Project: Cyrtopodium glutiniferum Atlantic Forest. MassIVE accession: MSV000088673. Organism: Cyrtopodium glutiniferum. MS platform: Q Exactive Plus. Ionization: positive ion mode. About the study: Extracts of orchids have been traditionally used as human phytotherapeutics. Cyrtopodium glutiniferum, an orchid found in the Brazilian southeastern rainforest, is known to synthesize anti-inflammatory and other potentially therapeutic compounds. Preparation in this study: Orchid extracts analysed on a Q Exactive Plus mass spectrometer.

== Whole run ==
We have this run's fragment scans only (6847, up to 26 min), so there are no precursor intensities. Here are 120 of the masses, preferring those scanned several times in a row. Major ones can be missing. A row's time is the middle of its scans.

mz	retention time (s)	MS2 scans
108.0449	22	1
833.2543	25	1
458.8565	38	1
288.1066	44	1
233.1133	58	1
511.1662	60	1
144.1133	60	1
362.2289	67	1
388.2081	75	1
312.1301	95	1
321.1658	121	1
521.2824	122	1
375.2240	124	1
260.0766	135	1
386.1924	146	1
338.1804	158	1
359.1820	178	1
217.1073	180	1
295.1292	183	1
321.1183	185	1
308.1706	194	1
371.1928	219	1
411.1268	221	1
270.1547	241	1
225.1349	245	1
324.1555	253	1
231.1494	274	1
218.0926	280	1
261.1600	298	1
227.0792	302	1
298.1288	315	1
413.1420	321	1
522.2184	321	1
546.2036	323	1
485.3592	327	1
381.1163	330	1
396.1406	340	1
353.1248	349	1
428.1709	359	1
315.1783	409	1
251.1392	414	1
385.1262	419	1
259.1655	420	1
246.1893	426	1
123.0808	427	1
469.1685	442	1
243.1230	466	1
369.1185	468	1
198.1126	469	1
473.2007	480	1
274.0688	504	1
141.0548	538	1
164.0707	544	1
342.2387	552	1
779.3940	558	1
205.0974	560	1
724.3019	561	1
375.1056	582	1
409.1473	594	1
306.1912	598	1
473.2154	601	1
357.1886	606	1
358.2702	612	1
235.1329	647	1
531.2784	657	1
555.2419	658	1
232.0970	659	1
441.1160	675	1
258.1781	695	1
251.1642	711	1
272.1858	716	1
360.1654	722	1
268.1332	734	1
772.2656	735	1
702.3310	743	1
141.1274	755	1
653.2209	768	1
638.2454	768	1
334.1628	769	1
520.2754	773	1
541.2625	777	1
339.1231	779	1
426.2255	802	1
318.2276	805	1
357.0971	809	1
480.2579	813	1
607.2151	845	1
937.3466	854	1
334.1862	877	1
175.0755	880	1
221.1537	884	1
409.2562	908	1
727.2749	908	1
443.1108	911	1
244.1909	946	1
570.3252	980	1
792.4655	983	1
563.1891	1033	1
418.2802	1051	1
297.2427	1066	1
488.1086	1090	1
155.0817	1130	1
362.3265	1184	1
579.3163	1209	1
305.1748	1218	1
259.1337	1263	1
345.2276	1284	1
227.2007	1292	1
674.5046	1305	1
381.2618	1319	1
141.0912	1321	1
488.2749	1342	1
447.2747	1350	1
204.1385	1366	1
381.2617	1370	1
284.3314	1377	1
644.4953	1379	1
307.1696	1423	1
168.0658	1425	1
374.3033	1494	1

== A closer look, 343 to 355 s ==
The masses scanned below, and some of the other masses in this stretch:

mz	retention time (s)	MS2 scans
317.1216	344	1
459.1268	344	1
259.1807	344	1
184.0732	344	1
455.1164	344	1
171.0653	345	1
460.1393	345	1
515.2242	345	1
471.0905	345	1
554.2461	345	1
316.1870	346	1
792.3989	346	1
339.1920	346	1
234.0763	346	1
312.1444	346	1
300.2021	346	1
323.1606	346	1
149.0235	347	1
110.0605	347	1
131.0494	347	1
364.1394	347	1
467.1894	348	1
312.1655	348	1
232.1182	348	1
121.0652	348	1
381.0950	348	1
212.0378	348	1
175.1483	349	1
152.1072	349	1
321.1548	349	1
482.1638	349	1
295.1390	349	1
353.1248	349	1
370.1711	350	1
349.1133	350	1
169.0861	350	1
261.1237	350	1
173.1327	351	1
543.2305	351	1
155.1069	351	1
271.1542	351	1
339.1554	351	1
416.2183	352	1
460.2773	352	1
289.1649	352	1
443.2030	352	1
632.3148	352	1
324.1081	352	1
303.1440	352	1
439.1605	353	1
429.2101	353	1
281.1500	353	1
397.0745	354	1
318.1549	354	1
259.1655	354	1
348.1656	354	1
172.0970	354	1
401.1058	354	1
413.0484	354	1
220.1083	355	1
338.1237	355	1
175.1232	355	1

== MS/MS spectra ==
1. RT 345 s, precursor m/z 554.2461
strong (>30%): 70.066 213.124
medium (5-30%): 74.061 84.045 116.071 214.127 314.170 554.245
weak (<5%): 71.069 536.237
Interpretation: Low-mass fragments fit 116.071 C5H10NO2+, 84.045 C4H6NO+, 74.061 C3H8NO+. No confident formula. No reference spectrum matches.

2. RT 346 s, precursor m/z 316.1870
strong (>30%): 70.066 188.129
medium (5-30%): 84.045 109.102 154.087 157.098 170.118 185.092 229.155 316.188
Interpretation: [M+H]+ of C14H25N3O5; a weak lead is Ser-Pro-Ile, CCC(C)C(NC(=O)C1CCCN1C(=O)C(N)CO)C(=O)O or something close to it. Estimated probability 0.50.
Peak assignments:
- 70.066: C4H8N+
- 84.045: C4H6NO+
- 109.102: C8H13+
- 154.087: C8H12NO2+ loss of C6H14N2O3
- 157.098: C7H13N2O2+ loss of C7H13NO3
- 170.118: C9H16NO2+ loss of C5H10N2O3
- 185.092: C8H13N2O3+ loss of C6H13NO2
- 188.129: C9H18NO3+ loss of C5H8N2O2
- 229.155: C11H21N2O3+ loss of C3H5NO2
- 316.188: C14H26N3O5+ (precursor)

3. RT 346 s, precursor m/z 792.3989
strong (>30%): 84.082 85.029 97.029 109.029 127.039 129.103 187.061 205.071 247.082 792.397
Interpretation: Low-mass fragments fit 129.103 C6H13N2O+, 127.039 C6H7O3+, 109.029 C6H5O2+, 97.029 C5H5O2+, 85.029 C4H5O2+. No confident formula. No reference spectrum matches.

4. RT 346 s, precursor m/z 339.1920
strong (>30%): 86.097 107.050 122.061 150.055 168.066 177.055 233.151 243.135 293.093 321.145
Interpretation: Low-mass fragments fit 168.066 C8H10NO3+, 150.055 C8H8NO2+, 122.061 C7H8NO+, 107.050 C7H7O+, 86.097 C5H12N+. Ranked ion formulas (unconfirmed): C17H27N2O5+ 0.27. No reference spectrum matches.

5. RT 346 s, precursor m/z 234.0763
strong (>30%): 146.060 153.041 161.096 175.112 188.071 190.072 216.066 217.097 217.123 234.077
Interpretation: Ion formula C12H12NO4+; adduct and structure open. Another ion of the same compound would help confirm this. Estimated probability 0.93.
Peak assignments:
- 146.060: C9H8NO+ loss of C3H4O3
- 188.071: C11H10NO2+ loss of CH2O2
- 216.066: C12H10NO3+ loss of H2O
- 234.077: C12H12NO4+ (precursor)

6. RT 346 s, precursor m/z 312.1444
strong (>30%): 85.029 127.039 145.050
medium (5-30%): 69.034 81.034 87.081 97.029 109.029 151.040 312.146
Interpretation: Best ion formula, uncertain: C15H22NO6+. Estimated probability 0.79.
Peak assignments:
- 69.034: C4H5O+
- 81.034: C5H5O+
- 85.029: C4H5O2+
- 87.081: C5H11O+
- 97.029: C5H5O2+
- 109.029: C6H5O2+
- 127.039: C6H7O3+ loss of C9H15NO3
- 145.050: C6H9O4+ loss of C9H13NO2
- 151.040: C8H7O3+ loss of C7H15NO3
- 312.146: C15H22NO6+ (precursor)

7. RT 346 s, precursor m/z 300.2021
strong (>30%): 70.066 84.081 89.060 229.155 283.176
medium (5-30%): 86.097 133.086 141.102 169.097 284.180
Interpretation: Best ion formula, uncertain: C12H30NO7+. This scan alone may not settle the call. Estimated probability 0.73.
Ranked candidates for C12H26O7 [M+NH4]+:
- 0.16 Hexaethylene glycol, OCCOCCOCCOCCOCCOCCO
- 0.84 none of these
Peak assignments:
- 70.066: C4H8N+
- 84.081: C5H10N+
- 86.097: C5H12N+
- 89.060: C4H9O2+
- 133.086: C6H13O3+
- 283.176: C12H27O7+ loss of NH3

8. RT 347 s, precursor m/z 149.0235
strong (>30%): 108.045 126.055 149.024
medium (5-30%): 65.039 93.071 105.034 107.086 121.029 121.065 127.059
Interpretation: Best ion formula, uncertain: C8H5O3+. This spectrum alone may not be enough to confirm it.

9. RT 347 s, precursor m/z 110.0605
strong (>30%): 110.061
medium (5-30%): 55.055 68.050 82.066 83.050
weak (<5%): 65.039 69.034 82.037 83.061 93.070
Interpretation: Ion formula C6H8NO+; adduct and structure open. Estimated probability 0.95.
Peak assignments:
- 55.055: C4H7+ loss of C2HNO
- 65.039: C5H5+ loss of CH3NO
- 68.050: C4H6N+ loss of C2H2O
- 69.034: C4H5O+ loss of C2H3N
- 82.066: C5H8N+ loss of CO
- 83.050: C5H7O+ loss of HCN
- 110.061: C6H8NO+ (precursor)

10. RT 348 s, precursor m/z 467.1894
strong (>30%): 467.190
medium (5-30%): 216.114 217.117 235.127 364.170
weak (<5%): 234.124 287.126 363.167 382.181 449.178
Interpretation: No confident formula. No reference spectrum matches.

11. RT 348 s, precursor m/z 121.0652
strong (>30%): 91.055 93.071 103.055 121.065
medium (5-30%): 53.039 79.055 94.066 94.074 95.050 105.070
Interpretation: Ion formula C8H9O+; adduct and structure open. Estimated probability 1.00.
Peak assignments:
- 53.039: C4H5+ loss of C4H4O
- 79.055: C6H7+ loss of C2H2O
- 91.055: C7H7+ loss of CH2O
- 93.071: C7H9+ loss of CO
- 95.050: C6H7O+ loss of C2H2
- 103.055: C8H7+ loss of H2O
- 121.065: C8H9O+ (precursor)

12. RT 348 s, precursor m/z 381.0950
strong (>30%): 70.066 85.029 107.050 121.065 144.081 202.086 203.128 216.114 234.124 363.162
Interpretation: Low-mass fragments fit 144.081 C10H10N+, 121.065 C8H9O+, 107.050 C7H7O+, 85.029 C4H5O2+. No confident formula. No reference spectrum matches.

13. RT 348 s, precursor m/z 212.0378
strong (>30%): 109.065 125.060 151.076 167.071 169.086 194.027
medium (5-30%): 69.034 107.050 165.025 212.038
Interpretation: Best ion formula, uncertain: C9H10NO3S+. This spectrum alone may not be enough to confirm it. Estimated probability 0.76.
Peak assignments:
- 69.034: C4H5O+ loss of C5H5NO2S
- 107.050: C7H7O+ loss of C2H3NO2S
- 109.065: C7H9O+ loss of C2HNO2S
- 125.060: C7H9O2+ loss of C2HNOS
- 165.025: C8H7NOS+•
- 194.027: C9H8NO2S+ loss of H2O
- 212.038: C9H10NO3S+ (precursor)

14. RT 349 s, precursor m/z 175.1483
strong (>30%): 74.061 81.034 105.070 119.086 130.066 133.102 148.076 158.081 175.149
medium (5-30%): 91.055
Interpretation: Mass differences fit C3H6 to 133.102, C4H8 to 119.086. Low-mass fragments fit 133.102 C10H13+, 119.086 C9H11+, 105.070 C8H9+, 91.055 C7H7+. No confident formula. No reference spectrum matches.

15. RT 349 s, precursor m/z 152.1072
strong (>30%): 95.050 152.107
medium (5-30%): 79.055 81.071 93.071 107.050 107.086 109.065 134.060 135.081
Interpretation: Ion formula C9H14NO+; adduct and structure open. Estimated probability 0.98.
Peak assignments:
- 79.055: C6H7+ loss of C3H7NO
- 81.071: C6H9+ loss of C3H5NO
- 93.071: C7H9+ loss of C2H5NO
- 95.050: C6H7O+ loss of C3H7N
- 107.050: C7H7O+ loss of C2H7N
- 107.086: C8H11+ loss of CH3NO
- 109.065: C7H9O+ loss of C2H5N
- 135.081: C9H11O+ loss of NH3
- 152.107: C9H14NO+ (precursor)

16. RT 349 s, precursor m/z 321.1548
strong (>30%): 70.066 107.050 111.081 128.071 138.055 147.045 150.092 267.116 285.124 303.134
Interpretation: Low-mass fragments fit 150.092 C9H12NO+, 138.055 C7H8NO2+, 128.071 C6H10NO2+, 111.081 C7H11O+, 107.050 C7H7O+. No confident formula. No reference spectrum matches.

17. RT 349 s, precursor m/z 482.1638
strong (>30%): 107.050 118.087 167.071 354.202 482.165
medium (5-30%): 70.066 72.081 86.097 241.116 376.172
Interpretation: Low-mass fragments fit 118.087 C5H12NO2+, 107.050 C7H7O+, 86.097 C5H12N+, 72.081 C4H10N+, 70.066 C4H8N+. No confident formula. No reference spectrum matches.

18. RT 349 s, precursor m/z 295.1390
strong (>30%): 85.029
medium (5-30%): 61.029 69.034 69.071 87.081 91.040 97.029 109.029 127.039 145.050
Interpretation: Likely formula C12H22O8 ([M+H]+, ion C12H23O8+). Estimated probability 0.98.
Peak assignments:
- 61.029: C2H5O2+
- 69.034: C4H5O+
- 69.071: C5H9+
- 85.029: C4H5O2+
- 87.081: C5H11O+
- 91.040: C3H7O3+
- 97.029: C5H5O2+
- 109.029: C6H5O2+
- 127.039: C6H7O3+
- 145.050: C6H9O4+ loss of C6H14O4

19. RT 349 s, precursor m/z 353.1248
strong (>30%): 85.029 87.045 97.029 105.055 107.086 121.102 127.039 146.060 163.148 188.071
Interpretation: Low-mass fragments fit 146.060 C9H8NO+, 127.039 C6H7O3+, 121.102 C9H13+, 107.086 C8H11+, 105.055 C4H9O3+, 97.029 C5H5O2+, 87.045 C4H7O2+, 85.029 C4H5O2+. No confident formula. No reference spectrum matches.

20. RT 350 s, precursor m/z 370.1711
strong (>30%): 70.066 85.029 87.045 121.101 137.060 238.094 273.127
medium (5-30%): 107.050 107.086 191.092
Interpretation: Best ion formula, uncertain: C14H28NO10+. This scan alone may not settle the call. Estimated probability 0.88.
Peak assignments:
- 85.029: C4H5O2+
- 87.045: C4H7O2+
- 107.050: C7H7O+
- 107.086: C8H11+
- 121.101: C9H13+
- 137.060: C8H9O2+
- 191.092: C8H15O5+ loss of C6H13NO5
- 238.094: C8H16NO7+ loss of C6H12O3

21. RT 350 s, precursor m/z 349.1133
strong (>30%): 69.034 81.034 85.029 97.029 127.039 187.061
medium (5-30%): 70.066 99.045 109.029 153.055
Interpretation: Level 4: C14H20O10 | [M+H]+.
Peak assignments:
- 69.034: C4H5O+
- 81.034: C5H5O+
- 85.029: C4H5O2+
- 97.029: C5H5O2+
- 99.045: C5H7O2+
- 109.029: C6H5O2+
- 127.039: C6H7O3+
- 153.055: C8H9O3+ loss of C6H12O7
- 187.061: C8H11O5+ loss of C6H10O5

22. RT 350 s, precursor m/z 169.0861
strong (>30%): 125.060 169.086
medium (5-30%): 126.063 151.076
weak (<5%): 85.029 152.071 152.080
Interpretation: Ion formula C9H13O3+; adduct and structure open. Estimated probability 0.99.
Peak assignments:
- 85.029: C4H5O2+ loss of C5H8O
- 125.060: C7H9O2+ loss of C2H4O
- 151.076: C9H11O2+ loss of H2O
- 169.086: C9H13O3+ (precursor)

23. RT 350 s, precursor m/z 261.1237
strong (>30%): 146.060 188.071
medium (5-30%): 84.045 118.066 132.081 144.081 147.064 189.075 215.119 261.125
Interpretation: [M+H]+ of C14H16N2O3; a weak lead is 3-(1H-indol-3-yl)-2-(2-oxopropylamino)propanoic acid, CC(=O)CNC(Cc1c[nH]c2ccccc12)C(=O)O or something close to it. Estimated probability 0.52. Class: Indoles and derivatives.
Ranked candidates for C14H16N2O3 [M+H]+:
- 0.44 3-(1H-indol-3-yl)-2-(2-oxopropylamino)propanoic acid, CC(=O)CNC(Cc1c[nH]c2ccccc12)C(=O)O
- 0.04 CC(C=O)NC(Cc1c[nH]c2ccccc12)C(=O)O
- 0.52 none of these
Peak assignments:
- 84.045: C4H6NO+ loss of C10H11NO2
- 118.066: C8H8N+ loss of C6H9NO3
- 132.081: C9H10N+ loss of C5H7NO3
- 144.081: C10H10N+ loss of C4H7NO3
- 146.060: C9H8NO+ loss of C5H9NO2
- 188.071: C11H10NO2+ loss of C3H7NO
- 215.119: C13H15N2O+ loss of CH2O2
- 261.125: C14H17N2O3+ (precursor)

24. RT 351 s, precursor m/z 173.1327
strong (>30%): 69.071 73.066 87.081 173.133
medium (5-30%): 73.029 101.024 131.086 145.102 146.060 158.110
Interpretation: Ion formula C13H17+; adduct and structure open. Another ion of the same compound would help confirm this. Much of the strong signal is not assigned to this ion.

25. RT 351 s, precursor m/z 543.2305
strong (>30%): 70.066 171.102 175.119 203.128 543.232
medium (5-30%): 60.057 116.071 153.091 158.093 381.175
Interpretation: Low-mass fragments fit 171.102 C9H15O3+, 158.093 C6H12N3O2+, 116.071 C5H10NO2+. No confident formula. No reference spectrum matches.

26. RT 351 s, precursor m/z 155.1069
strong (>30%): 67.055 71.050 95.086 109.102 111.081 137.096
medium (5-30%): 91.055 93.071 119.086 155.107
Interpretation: Likely formula C9H14O2 ([M+H]+, ion C9H15O2+). Estimated probability 0.81.
Peak assignments:
- 67.055: C5H7+ loss of C4H8O2
- 71.050: C4H7O+ loss of C5H8O
- 91.055: C7H7+
- 93.071: C7H9+ loss of C2H6O2
- 95.086: C7H11+ loss of C2H4O2
- 109.102: C8H13+ loss of CH2O2
- 111.081: C7H11O+ loss of C2H4O
- 119.086: C9H11+ loss of 2 H2O
- 137.096: C9H13O+ loss of H2O
- 155.107: C9H15O2+ (precursor)

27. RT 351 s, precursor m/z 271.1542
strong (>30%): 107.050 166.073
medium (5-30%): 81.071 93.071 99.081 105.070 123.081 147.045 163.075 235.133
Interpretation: Best ion formula, uncertain: C14H23O5+. Estimated probability 0.81.
Peak assignments:
- 81.071: C6H9+ loss of C8H14O5
- 93.071: C7H9+ loss of C7H14O5
- 99.081: C6H11O+ loss of C8H12O4
- 105.070: C8H9+ loss of C6H14O5
- 107.050: C7H7O+ loss of C7H16O4
- 123.081: C8H11O+ loss of C6H12O4
- 147.045: C9H7O2+
- 235.133: C14H19O3+ loss of 2 H2O

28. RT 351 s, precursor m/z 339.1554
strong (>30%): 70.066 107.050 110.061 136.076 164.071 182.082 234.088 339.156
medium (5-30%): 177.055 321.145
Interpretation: Likely formula C16H19NO6 ([M+NH4]+, ion C16H23N2O6+). This scan alone may not settle the call. Estimated probability 0.78.
Peak assignments:
- 70.066: C4H8N+
- 107.050: C7H7O+
- 110.061: C6H8NO+
- 136.076: C8H10NO+
- 164.071: C9H10NO2+ loss of C7H13NO4
- 177.055: C10H9O3+ loss of C6H14N2O3
- 182.082: C9H12NO3+ loss of C7H11NO3
- 339.156: C16H23N2O6+ (precursor)

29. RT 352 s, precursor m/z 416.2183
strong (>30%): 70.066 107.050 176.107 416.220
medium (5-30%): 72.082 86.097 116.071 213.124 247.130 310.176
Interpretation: Likely formula C22H29N3O5 ([M+H]+, ion C22H30N3O5+). Estimated probability 0.94. Class: Carboxylic acids and derivatives.
Peak assignments:
- 70.066: C4H8N+
- 72.082: C4H10N+
- 86.097: C5H12N+
- 107.050: C7H7O+
- 116.071: C5H10NO2+
- 176.107: C11H14NO+
- 213.124: C10H17N2O3+
- 247.130: C10H19N2O5+ loss of C12H11N
- 416.220: C22H30N3O5+ (precursor)

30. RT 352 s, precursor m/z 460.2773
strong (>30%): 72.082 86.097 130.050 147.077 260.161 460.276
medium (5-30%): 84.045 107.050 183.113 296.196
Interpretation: Likely formula C20H37N5O7 ([M+H]+, ion C20H38N5O7+). Estimated probability 0.94.
Peak assignments:
- 72.082: C4H10N+
- 84.045: C4H6NO+
- 86.097: C5H12N+
- 107.050: C7H7O+
- 130.050: C5H8NO3+
- 147.077: C5H11N2O3+
- 183.113: C9H15N2O2+
- 260.161: C11H22N3O4+
- 460.276: C20H38N5O7+ (precursor)

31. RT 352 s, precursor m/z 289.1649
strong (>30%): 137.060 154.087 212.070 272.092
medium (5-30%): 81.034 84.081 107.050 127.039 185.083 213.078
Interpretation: Low-mass fragments fit 154.087 C8H12NO2+, 127.039 C6H7O3+, 84.081 C5H10N+, 81.034 C5H5O+. No confident formula. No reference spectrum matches.

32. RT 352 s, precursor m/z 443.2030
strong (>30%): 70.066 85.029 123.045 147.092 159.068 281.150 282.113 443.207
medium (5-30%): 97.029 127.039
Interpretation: Mass differences fit C6H10O5 to 281.150. Ranked ion formulas (unconfirmed): C20H31N2O9+ 0.66. If C20H31N2O9+: peaks explained: 282.113 C17H16NO3+, 281.150 C14H21N2O4+, 147.092 C9H11N2+, 127.039 C6H7O3+, 123.045 C7H7O2+, 97.029 C5H5O2+, 85.029 C4H5O2+, 70.066 C4H8N+. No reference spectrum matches.

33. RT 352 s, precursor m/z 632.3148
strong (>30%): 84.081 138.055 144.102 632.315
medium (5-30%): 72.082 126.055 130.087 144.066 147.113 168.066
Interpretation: Likely formula C27H45N5O12 ([M+H]+, ion C27H46N5O12+). Estimated probability 0.77.
Peak assignments:
- 72.082: C4H10N+
- 84.081: C5H10N+
- 126.055: C6H8NO2+
- 130.087: C6H12NO2+
- 138.055: C7H8NO2+
- 144.066: C6H10NO3+
- 144.102: C7H14NO2+
- 147.113: C6H15N2O2+
- 168.066: C8H10NO3+
- 632.315: C27H46N5O12+ (precursor)

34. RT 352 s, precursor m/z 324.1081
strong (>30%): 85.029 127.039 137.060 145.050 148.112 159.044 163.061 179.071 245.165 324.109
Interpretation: Ion formula C15H18NO7+; adduct and structure open. Estimated probability 0.99.
Peak assignments:
- 85.029: C4H5O2+
- 127.039: C6H7O3+ loss of C9H11NO4
- 137.060: C8H9O2+ loss of C7H9NO5
- 145.050: C6H9O4+ loss of C9H9NO3
- 148.112: C10H14N+ loss of C5H4O7
- 159.044: C10H7O2+ loss of C5H11NO5
- 163.061: C6H11O5+ loss of C9H7NO2
- 179.071: C10H11O3+ loss of C5H7NO4
- 324.109: C15H18NO7+ (precursor)

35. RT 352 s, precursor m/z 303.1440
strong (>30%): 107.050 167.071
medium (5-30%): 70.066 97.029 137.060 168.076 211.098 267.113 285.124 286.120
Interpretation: Likely formula C14H22O7 ([M+H]+, ion C14H23O7+). This scan alone may not settle the call. Estimated probability 0.81.
Peak assignments:
- 97.029: C5H5O2+
- 107.050: C7H7O+ loss of C7H16O6
- 137.060: C8H9O2+ loss of C6H14O5
- 167.071: C9H11O3+ loss of C5H12O4

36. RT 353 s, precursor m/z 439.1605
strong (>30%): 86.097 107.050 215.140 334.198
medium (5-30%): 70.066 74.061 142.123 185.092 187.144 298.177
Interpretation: Low-mass fragments fit 107.050 C7H7O+, 86.097 C5H12N+, 74.061 C3H8NO+, 70.066 C4H8N+. No confident formula. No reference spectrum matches.

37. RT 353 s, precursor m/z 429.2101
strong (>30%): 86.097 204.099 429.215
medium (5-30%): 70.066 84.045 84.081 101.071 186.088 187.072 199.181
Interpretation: Low-mass fragments fit 101.071 C4H9N2O+, 86.097 C5H12N+, 84.081 C5H10N+, 84.045 C4H6NO+, 70.066 C4H8N+. Ranked ion formulas (unconfirmed): C17H29N6O7+ 0.09. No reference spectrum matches.

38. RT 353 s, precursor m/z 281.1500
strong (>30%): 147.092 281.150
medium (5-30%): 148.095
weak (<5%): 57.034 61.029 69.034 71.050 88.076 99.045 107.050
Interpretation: Best ion formula, uncertain: C14H21N2O4+. Estimated probability 0.77.
Peak assignments:
- 88.076: C4H10NO+ loss of C10H11NO3
- 147.092: C9H11N2+ loss of C5H10O4
- 281.150: C14H21N2O4+ (precursor)

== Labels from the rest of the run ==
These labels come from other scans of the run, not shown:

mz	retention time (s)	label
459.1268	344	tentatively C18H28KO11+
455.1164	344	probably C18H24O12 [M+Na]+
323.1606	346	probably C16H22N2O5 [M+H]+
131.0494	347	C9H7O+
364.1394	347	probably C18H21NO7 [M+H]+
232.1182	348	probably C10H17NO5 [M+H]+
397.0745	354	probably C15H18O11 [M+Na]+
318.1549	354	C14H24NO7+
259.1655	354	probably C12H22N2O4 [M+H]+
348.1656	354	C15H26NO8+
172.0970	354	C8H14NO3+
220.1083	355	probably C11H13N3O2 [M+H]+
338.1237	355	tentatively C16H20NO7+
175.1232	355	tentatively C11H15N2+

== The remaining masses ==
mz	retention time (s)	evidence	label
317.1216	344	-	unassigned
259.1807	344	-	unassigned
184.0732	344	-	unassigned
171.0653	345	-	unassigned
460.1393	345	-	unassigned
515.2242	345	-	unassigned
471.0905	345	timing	probably [M+K]+ of the molecule that gives 455.1164 (C18H24O12)
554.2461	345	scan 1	unassigned
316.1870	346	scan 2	tentatively Ser-Pro-Ile or an isomer, C14H25N3O5 [M+H]+
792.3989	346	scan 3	unassigned
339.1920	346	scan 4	unassigned
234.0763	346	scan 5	probably C12H12NO4+
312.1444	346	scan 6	tentatively C15H22NO6+
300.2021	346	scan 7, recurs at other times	tentatively C12H30NO7+ (perhaps background, or a peak's tail)
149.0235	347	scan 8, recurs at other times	tentatively C8H5O3+ (perhaps background, or a peak's tail)
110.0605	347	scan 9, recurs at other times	C6H8NO+ (perhaps background, or a peak's tail)
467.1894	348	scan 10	unassigned
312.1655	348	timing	probably [M+NH4]+ of the molecule that gives 295.1390 (C12H22O8)
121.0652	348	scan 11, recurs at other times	C8H9O+ (perhaps background, or a peak's tail)
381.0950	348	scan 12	unassigned
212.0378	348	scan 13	tentatively C9H10NO3S+
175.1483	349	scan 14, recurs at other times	unassigned (perhaps background, or a peak's tail)
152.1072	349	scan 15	C9H14NO+
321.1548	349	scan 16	unassigned
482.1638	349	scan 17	unassigned
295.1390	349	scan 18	probably C12H22O8 [M+H]+
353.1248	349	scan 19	unassigned
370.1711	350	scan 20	tentatively C14H28NO10+
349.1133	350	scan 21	probably C14H20O10 [M+H]+
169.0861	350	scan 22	C9H13O3+
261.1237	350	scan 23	tentatively 3-(1H-indol-3-yl)-2-(2-oxopropylamino)propanoic acid or an isomer, C14H16N2O3 [M+H]+
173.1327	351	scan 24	probably C13H17+ (the spectrum may be mixed)
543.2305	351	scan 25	unassigned
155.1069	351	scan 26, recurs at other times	probably C9H14O2 [M+H]+ (perhaps background, or a peak's tail)
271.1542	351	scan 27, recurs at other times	tentatively C14H23O5+ (perhaps background, or a peak's tail)
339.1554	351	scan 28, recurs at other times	probably C16H19NO6 [M+NH4]+ (perhaps background, or a peak's tail)
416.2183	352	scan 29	probably C22H29N3O5 [M+H]+
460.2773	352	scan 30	probably C20H37N5O7 [M+H]+
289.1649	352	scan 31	unassigned
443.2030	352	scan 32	unassigned
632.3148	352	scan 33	probably C27H45N5O12 [M+H]+
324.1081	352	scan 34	C15H18NO7+
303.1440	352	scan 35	probably C14H22O7 [M+H]+
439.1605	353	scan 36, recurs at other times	unassigned (perhaps background, or a peak's tail)
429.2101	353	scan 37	unassigned
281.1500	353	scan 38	tentatively C14H21N2O4+
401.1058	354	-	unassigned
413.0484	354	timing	probably [M+K]+ of the molecule that gives 397.0745 (C15H18O11)

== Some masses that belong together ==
- At 344 s, 2 masses probably come from one molecule, C18H24O12: 455.1164 [M+Na]+ and 471.0905 [M+K]+.
- At 349 s, 2 masses probably come from one molecule, C12H22O8: 295.1390 [M+H]+ and 312.1655 [M+NH4]+.
- At 354 s, 2 masses probably come from one molecule, C15H18O11: 397.0745 [M+Na]+ and 413.0484 [M+K]+.